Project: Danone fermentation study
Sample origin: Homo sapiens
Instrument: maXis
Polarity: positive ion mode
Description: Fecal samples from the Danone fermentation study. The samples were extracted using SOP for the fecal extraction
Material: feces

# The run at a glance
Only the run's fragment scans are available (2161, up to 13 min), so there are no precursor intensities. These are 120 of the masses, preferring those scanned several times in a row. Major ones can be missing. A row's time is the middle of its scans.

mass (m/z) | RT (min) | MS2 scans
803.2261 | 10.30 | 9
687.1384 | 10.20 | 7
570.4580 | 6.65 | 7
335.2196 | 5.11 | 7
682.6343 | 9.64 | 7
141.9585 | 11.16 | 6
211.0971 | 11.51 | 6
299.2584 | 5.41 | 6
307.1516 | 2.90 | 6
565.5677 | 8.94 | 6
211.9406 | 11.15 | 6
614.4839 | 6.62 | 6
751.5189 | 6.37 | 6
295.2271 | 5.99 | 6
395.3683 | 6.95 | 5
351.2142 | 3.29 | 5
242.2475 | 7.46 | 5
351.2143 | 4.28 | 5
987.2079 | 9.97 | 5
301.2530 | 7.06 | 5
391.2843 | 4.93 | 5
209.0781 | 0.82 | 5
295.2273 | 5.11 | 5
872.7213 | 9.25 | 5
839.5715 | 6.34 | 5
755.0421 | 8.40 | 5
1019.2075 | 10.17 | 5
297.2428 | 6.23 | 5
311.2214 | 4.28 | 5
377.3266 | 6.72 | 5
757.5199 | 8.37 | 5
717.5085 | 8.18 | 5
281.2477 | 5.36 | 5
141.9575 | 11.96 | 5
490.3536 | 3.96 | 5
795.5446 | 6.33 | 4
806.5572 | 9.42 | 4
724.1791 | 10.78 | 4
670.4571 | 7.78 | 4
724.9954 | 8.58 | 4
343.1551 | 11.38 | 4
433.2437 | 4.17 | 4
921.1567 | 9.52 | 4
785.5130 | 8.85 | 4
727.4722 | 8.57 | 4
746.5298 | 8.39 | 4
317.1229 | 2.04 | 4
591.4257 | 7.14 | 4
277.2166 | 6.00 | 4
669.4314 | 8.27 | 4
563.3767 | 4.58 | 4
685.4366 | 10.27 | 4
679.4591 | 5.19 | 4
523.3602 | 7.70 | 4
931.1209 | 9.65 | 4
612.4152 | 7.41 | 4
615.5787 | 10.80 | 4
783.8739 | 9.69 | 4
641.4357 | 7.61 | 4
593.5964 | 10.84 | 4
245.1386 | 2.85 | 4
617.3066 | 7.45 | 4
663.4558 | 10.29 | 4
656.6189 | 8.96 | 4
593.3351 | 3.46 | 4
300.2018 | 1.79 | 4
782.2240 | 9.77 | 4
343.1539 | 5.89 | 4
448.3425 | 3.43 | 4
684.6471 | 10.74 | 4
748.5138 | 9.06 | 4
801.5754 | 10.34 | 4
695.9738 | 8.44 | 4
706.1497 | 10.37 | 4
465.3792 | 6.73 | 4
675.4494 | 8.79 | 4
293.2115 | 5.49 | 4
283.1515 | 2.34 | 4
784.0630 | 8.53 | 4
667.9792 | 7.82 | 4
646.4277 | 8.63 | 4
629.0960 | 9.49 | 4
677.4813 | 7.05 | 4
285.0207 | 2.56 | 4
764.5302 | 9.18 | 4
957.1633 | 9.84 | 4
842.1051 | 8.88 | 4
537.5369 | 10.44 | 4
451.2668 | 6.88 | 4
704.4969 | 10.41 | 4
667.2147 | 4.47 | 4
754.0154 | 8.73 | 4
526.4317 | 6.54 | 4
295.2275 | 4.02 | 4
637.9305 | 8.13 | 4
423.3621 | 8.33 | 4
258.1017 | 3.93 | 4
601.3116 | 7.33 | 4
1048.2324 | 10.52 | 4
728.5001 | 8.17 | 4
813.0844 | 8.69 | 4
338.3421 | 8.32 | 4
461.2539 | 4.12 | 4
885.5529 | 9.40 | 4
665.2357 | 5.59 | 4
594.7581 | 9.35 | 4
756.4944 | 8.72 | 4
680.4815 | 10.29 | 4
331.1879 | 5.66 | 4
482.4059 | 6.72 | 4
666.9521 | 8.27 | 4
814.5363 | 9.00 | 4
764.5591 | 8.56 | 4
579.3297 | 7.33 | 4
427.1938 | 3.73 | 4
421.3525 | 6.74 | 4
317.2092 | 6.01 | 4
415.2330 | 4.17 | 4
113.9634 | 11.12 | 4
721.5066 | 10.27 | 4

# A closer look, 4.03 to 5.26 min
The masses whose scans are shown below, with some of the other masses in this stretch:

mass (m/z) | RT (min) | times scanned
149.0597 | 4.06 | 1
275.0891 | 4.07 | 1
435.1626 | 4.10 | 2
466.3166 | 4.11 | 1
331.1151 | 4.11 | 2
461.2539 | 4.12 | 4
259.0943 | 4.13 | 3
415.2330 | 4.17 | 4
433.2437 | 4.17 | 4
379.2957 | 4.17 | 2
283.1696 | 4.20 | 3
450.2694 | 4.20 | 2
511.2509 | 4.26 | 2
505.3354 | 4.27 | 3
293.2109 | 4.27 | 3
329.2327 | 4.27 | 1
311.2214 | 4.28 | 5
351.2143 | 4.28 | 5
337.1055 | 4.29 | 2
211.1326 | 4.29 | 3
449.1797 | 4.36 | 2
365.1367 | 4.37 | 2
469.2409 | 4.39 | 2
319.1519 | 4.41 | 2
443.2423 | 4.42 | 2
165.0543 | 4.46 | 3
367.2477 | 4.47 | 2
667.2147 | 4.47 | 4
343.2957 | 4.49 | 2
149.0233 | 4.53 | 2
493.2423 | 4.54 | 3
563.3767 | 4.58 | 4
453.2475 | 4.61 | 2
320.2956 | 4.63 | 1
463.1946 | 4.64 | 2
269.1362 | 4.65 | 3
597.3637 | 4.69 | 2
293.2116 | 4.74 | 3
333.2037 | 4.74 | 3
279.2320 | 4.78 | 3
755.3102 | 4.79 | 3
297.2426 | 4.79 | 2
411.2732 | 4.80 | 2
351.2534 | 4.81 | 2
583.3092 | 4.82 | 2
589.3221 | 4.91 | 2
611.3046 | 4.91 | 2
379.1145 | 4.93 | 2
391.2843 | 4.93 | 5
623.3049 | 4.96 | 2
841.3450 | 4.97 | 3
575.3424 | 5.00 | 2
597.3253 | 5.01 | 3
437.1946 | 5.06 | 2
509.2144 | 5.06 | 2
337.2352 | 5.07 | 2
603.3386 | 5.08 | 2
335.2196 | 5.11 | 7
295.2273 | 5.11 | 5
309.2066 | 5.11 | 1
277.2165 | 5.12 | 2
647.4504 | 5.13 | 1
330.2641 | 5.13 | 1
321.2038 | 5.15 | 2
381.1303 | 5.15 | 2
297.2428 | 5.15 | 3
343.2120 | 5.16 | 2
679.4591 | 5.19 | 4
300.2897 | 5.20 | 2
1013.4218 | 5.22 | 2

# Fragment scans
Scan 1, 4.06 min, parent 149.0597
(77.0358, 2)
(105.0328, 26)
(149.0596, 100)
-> The ion is C9H9O2+. This scan alone may not settle the call. Confidence 0.98.
Peak assignments:
149.0596 C9H9O2+ precursor
105.0328 C7H5O+
Possible structures (probability):
Cinnamic acid, O=C(O)C=Cc1ccccc1 as [M+H]+ 0.21
Vinyl benzoate, C=COC(=O)c1ccccc1 as [M+H]+ 0.07
2-Hydroxyethyl benzoate, O=C(OCCO)c1ccccc1 as [M+H-H2O]+ 0.05
2-phenyl-1,3-dioxolan-2-ol, OC1(c2ccccc2)OCCO1 as [M+H-H2O]+ 0.03
something else 0.64

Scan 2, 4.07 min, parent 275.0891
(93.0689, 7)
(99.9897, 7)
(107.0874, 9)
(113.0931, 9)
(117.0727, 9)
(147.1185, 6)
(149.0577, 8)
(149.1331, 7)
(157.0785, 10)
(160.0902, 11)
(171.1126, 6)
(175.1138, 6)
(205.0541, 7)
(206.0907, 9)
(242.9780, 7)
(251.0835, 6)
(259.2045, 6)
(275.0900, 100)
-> Tentative composition C13H16NaO5+. Another ion of the same compound would help confirm this.

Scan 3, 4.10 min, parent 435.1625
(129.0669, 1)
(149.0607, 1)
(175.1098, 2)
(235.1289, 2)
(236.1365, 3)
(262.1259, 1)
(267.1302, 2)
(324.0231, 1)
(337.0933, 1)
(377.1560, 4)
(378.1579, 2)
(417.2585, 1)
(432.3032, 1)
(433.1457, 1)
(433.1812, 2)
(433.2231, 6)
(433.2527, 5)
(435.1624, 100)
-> Tentative composition C20H28NaO9+. This scan alone may not settle the call.

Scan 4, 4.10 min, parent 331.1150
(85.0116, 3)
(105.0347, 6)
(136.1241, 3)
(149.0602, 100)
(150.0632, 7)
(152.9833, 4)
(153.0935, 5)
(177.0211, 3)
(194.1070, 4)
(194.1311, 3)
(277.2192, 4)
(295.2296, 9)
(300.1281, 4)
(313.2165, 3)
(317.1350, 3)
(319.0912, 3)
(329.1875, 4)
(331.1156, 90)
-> Tentative composition C16H20NaO6+. Confidence 0.74.
Peak assignments:
331.1156 C16H20NaO6+ precursor
149.0602 C9H9O2+

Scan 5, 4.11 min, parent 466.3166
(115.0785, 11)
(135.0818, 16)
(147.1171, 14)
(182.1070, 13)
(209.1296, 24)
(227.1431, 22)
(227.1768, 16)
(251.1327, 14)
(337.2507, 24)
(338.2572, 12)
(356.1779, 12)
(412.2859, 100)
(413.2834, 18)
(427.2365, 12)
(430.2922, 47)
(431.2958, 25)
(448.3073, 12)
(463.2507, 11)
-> [M+H]+ of C26H43NO6; a weak lead is glycocholic acid, CC(CCC(=O)NCC(=O)O)C1CCC2C3C(O)CC4CC(O)CCC4(C)C3CC(O)C12C or something close to it.

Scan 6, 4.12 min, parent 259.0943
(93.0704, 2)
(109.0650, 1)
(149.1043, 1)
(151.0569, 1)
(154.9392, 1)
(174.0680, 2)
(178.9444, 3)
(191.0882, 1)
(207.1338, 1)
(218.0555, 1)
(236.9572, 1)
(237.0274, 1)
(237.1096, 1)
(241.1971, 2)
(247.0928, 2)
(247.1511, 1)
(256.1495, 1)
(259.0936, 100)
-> Tentative composition C13H16NaO4+. This scan alone may not settle the call.

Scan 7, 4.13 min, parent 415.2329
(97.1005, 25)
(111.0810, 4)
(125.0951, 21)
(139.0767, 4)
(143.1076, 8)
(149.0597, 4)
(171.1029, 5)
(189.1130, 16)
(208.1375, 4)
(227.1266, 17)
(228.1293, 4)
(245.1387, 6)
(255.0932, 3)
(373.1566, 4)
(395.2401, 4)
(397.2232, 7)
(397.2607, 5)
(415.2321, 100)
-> The ion is C21H35O8+. This scan alone may not settle the call. Confidence 0.92.
Peak assignments:
415.2321 C21H35O8+ precursor
397.2232 C21H33O7+
245.1387 C12H21O5+
189.1130 C9H17O4+
149.0597 C9H9O2+
143.1076 C8H15O2+
125.0951 C8H13O+
111.0810 C7H11O+
97.1005 C7H13+

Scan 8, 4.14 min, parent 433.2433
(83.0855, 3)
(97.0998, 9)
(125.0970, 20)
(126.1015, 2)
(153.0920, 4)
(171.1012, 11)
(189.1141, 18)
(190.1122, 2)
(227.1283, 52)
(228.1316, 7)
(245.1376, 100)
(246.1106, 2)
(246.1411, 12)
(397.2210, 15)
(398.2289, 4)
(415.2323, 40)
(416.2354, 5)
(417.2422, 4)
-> Tentative composition C21H37O9+.
Peak assignments:
415.2323 C21H35O8+
397.2210 C21H33O7+
245.1376 C12H21O5+
227.1283 C12H19O4+
171.1012 C9H15O3+
125.0970 C8H13O+

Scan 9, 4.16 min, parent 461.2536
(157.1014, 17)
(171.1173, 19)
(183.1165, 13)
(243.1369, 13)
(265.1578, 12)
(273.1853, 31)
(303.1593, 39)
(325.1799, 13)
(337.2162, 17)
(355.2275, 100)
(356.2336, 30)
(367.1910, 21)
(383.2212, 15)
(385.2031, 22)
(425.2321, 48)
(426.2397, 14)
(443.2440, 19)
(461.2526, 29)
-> The ion is C26H37O7+. Confidence 0.97.
Peak assignments:
461.2526 C26H37O7+ precursor
443.2440 C26H35O6+
426.2397 C26H34O5+•
425.2321 C26H33O5+
383.2212 C24H31O4+
367.1910 C23H27O4+
355.2275 C23H31O3+
337.2162 C23H29O2+
325.1799 C21H25O3+
303.1593 C18H23O4+
273.1853 C18H25O2+
265.1578 C19H21O+
243.1369 C16H19O2+
183.1165 C14H15+
171.1173 C13H15+
157.1014 C12H13+

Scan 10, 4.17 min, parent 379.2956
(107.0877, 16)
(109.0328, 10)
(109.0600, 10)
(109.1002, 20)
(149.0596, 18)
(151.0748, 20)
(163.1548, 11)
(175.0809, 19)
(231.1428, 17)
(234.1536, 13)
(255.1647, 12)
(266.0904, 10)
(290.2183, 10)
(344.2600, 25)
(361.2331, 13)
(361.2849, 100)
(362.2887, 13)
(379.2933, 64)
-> Tentative composition C22H39N2O3+.

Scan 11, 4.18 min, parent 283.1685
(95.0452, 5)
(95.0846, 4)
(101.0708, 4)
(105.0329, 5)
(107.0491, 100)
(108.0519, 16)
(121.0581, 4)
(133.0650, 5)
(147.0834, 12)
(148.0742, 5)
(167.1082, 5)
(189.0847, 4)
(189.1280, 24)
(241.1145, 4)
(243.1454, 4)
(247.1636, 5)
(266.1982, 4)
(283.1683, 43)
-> Ion C19H23O2+, likely [M+H]+ of C19H22O2; structure open. This scan alone may not settle the call. Confidence 0.73.
Peak assignments:
283.1683 C19H23O2+ precursor
189.1280 C13H17O+
133.0650 C9H9O+
107.0491 C7H7O+
105.0329 C7H5O+
95.0846 C7H11+

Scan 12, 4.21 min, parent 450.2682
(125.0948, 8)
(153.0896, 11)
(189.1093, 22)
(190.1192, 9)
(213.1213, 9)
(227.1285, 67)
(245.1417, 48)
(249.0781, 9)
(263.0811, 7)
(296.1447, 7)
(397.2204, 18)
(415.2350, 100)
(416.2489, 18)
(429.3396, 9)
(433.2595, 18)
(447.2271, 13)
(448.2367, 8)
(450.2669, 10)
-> The ion is C21H40NO9+. This scan alone may not settle the call.

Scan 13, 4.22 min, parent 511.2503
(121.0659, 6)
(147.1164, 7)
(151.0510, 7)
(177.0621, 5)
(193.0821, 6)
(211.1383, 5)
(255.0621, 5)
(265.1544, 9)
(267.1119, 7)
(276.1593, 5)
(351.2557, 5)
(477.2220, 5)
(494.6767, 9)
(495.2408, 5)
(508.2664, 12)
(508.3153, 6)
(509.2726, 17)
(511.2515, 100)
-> By mass alone: 147.1164 C11H15+. No confident formula. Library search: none.

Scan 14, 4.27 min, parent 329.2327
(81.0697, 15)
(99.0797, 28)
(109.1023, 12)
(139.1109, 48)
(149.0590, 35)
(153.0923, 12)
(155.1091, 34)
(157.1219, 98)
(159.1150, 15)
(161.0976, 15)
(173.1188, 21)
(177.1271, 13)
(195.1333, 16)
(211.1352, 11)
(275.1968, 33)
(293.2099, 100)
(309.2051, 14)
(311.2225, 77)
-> The ion is C18H33O5+. Confidence 0.93.
Peak assignments:
311.2225 C18H31O4+
293.2099 C18H29O3+
177.1271 C12H17O+
157.1219 C9H17O2+
149.0590 C9H9O2+
139.1109 C9H15O+
99.0797 C6H11O+
81.0697 C6H9+

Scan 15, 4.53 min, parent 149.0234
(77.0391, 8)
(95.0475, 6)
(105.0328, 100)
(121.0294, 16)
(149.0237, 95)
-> The ion is C8H5O3+. Confidence 0.98.
Peak assignments:
149.0237 C8H5O3+ precursor
105.0328 C7H5O+
77.0391 C6H5+

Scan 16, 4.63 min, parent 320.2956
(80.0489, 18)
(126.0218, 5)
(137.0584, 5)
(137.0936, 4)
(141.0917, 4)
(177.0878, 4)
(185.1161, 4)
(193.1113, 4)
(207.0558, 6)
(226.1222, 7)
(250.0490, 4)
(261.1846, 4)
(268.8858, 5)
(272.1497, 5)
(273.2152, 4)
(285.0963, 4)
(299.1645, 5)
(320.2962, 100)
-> By mass alone: 80.0489 C5H6N+. No confident formula. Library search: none.

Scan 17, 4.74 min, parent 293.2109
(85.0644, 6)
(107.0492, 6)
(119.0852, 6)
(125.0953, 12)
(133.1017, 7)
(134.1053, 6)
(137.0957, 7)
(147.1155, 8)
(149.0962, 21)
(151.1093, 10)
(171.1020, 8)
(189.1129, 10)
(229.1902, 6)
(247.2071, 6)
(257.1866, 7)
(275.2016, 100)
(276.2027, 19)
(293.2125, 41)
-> The ion is C18H29O3+. Confidence 1.00.
Peak assignments:
293.2125 C18H29O3+ precursor
275.2016 C18H27O2+
171.1020 C9H15O3+
149.0962 C10H13O+
137.0957 C9H13O+
133.1017 C10H13+
125.0953 C8H13O+
119.0852 C9H11+
107.0492 C7H7O+
85.0644 C5H9O+

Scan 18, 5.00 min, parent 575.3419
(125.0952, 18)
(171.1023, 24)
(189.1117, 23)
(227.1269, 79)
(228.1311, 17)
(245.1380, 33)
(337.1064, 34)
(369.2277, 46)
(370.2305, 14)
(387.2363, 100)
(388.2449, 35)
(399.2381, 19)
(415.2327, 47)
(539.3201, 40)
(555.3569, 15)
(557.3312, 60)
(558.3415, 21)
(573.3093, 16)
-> Ion C29H51O11+, likely [M+H]+ of C29H50O11; structure open. Confidence 0.93. Likely class: Glycerolipids.
Peak assignments:
558.3415 C29H50O10+•
557.3312 C29H49O10+
539.3201 C29H47O9+
415.2327 C21H35O8+
399.2381 C21H35O7+
387.2363 C20H35O7+
369.2277 C20H33O6+
245.1380 C12H21O5+
227.1269 C12H19O4+
189.1117 C9H17O4+
171.1023 C9H15O3+
125.0952 C8H13O+

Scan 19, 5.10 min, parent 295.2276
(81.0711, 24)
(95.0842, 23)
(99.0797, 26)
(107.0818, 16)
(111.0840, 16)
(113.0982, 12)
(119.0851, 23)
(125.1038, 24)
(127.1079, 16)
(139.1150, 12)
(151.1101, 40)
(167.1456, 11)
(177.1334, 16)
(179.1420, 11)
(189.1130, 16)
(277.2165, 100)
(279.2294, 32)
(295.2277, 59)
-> The ion is C18H31O3+.

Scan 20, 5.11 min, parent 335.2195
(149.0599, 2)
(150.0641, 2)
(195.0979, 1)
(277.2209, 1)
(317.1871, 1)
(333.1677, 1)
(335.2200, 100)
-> The ion is C18H32NaO4+. This scan alone may not settle the call. Confidence 0.95.
Peak assignments:
335.2200 C18H32NaO4+ precursor
149.0599 C9H9O2+

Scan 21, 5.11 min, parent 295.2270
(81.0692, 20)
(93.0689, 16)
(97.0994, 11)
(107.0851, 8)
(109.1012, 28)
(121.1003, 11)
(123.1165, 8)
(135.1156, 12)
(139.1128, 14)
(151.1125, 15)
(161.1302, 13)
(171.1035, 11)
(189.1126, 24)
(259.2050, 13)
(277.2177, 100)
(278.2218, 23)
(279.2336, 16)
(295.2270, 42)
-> The ion is C18H31O3+. This scan alone may not settle the call.

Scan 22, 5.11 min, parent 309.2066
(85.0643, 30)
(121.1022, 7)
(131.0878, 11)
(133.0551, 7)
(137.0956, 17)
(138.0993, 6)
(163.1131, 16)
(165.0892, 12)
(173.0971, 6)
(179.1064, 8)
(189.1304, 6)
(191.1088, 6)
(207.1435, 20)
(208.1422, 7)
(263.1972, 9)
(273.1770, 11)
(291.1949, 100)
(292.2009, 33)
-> The ion is C18H29O4+. Confidence 0.93.
Peak assignments:
291.1949 C18H27O3+
179.1064 C11H15O2+
137.0956 C9H13O+
85.0643 C5H9O+

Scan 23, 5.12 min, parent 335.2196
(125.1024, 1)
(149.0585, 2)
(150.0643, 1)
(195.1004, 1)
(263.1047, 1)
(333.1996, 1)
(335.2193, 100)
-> The ion is C18H32NaO4+. This scan alone may not settle the call.

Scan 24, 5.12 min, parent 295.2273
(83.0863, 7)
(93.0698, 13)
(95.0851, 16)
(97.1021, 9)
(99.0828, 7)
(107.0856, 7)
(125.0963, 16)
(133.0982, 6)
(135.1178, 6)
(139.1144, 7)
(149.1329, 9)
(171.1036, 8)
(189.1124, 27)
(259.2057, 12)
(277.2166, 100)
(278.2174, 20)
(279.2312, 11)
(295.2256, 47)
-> Ion C18H31O3+, likely [M+H]+ of C18H30O3; structure open. Confidence 0.70.
Peak assignments:
295.2256 C18H31O3+ precursor
277.2166 C18H29O2+
259.2057 C18H27O+
149.1329 C11H17+
135.1178 C10H15+
125.0963 C8H13O+
107.0856 C8H11+
97.1021 C7H13+
95.0851 C7H11+
93.0698 C7H9+
83.0863 C6H11+

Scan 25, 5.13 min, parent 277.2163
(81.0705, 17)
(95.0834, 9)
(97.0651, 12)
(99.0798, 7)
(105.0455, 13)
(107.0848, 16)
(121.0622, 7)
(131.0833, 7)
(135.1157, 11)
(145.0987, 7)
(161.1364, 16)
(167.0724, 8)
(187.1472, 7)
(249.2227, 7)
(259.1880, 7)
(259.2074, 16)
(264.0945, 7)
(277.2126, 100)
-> By mass alone: 107.0848 C8H11+, 97.0651 C6H9O+, 81.0705 C6H9+. No confident formula. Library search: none.

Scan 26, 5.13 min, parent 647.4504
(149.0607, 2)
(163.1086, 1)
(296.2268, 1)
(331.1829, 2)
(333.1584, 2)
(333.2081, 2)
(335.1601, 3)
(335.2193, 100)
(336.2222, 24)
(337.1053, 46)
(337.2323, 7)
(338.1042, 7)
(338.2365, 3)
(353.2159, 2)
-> The ion is C36H64NaO8+. Confidence 0.98.
Peak assignments:
335.2193 C18H32NaO4+

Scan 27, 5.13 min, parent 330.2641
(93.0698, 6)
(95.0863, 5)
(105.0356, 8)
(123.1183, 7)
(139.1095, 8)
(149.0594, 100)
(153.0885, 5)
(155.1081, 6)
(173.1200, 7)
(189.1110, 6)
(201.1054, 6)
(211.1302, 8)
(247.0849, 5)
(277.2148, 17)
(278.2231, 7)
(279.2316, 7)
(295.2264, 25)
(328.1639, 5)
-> The ion is C18H36NO4+. Confidence 0.95.
Peak assignments:
295.2264 C18H31O3+
149.0594 C9H9O2+
95.0863 C7H11+
93.0698 C7H9+

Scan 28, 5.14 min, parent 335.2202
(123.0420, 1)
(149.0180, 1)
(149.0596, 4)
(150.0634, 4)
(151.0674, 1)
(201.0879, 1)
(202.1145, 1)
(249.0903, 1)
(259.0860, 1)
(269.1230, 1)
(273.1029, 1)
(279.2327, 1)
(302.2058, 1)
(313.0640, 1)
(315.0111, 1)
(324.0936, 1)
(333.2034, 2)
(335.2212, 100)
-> The ion is C18H32NaO4+. This scan alone may not settle the call.

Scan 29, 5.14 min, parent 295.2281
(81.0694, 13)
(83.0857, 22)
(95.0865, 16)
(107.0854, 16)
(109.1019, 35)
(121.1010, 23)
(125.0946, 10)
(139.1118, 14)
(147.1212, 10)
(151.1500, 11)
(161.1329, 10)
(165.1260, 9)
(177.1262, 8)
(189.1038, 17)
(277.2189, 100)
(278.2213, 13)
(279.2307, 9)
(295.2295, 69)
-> By mass alone: 161.1329 C12H17+, 139.1118 C9H15O+, 121.1010 C9H13+, 109.1019 C8H13+, 107.0854 C8H11+, 83.0857 C6H11+, 81.0694 C6H9+. No confident formula. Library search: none.

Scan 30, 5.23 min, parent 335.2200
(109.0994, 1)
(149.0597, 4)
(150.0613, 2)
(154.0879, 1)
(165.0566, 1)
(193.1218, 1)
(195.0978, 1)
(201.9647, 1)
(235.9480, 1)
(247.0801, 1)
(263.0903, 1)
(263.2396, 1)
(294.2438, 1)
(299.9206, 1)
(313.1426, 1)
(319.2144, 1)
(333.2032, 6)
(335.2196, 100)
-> Tentative composition C18H32NaO4+.

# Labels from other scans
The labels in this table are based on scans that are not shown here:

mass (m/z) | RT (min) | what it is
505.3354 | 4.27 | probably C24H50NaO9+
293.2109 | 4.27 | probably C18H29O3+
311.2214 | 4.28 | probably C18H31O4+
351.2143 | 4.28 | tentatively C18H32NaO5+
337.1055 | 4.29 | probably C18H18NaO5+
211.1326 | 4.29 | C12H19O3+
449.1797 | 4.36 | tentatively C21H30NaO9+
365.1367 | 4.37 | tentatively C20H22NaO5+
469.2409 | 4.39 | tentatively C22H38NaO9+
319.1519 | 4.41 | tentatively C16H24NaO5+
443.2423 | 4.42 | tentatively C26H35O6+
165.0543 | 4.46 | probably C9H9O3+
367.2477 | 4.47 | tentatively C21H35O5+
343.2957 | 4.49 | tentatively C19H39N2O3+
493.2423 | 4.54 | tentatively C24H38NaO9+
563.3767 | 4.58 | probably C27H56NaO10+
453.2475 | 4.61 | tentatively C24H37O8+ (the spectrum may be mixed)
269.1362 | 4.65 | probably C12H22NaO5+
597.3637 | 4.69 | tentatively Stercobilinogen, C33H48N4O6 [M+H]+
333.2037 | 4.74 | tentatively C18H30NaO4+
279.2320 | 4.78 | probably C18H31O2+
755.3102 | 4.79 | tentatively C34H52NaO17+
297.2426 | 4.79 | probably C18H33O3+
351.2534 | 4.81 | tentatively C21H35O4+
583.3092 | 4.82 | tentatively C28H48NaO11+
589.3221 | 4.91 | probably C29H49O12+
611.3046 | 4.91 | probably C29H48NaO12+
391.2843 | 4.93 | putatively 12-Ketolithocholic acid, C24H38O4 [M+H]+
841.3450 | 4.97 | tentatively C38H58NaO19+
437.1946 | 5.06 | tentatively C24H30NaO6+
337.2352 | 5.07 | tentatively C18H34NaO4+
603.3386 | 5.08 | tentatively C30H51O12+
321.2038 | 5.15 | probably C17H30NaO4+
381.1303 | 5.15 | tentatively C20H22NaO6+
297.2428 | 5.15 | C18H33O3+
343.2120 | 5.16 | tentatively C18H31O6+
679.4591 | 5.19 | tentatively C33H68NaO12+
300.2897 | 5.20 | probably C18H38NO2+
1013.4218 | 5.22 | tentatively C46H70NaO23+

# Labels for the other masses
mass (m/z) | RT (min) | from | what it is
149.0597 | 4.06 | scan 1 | probably C9H9O2+
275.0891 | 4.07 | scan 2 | tentatively C13H16NaO5+
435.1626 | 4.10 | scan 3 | tentatively C20H28NaO9+
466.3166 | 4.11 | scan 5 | tentatively glycocholic acid or an isomer, C26H43NO6 [M+H]+
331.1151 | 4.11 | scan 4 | tentatively C16H20NaO6+
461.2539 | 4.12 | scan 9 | C26H37O7+
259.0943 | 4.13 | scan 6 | tentatively C13H16NaO4+
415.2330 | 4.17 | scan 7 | probably C21H35O8+
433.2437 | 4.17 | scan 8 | tentatively C21H37O9+
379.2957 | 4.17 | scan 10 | tentatively C22H39N2O3+
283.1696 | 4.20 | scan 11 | probably C19H22O2 [M+H]+
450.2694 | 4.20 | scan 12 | probably C21H40NO9+
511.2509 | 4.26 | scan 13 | not assigned
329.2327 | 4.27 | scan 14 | C18H33O5+
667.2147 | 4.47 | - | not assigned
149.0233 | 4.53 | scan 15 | C8H5O3+
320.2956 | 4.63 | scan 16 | not assigned
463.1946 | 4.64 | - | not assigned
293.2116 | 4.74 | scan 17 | C18H29O3+
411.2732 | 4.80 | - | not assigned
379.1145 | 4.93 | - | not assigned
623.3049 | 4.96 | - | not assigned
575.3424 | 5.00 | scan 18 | probably C29H50O11 [M+H]+
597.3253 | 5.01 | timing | probably [M+Na]+ of the molecule that gives 575.3424 (C29H50O11)
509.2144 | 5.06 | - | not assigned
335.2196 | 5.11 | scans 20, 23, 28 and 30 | probably C18H32NaO4+
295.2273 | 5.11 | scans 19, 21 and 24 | probably C18H30O3 [M+H]+
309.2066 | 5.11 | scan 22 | C18H29O4+
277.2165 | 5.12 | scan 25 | not assigned
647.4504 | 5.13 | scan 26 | C36H64NaO8+
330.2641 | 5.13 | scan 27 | C18H36NO4+

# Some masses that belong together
- At 5.00 min, 2 masses probably come from one molecule, C29H50O11: 575.3424 [M+H]+ and 597.3253 [M+Na]+.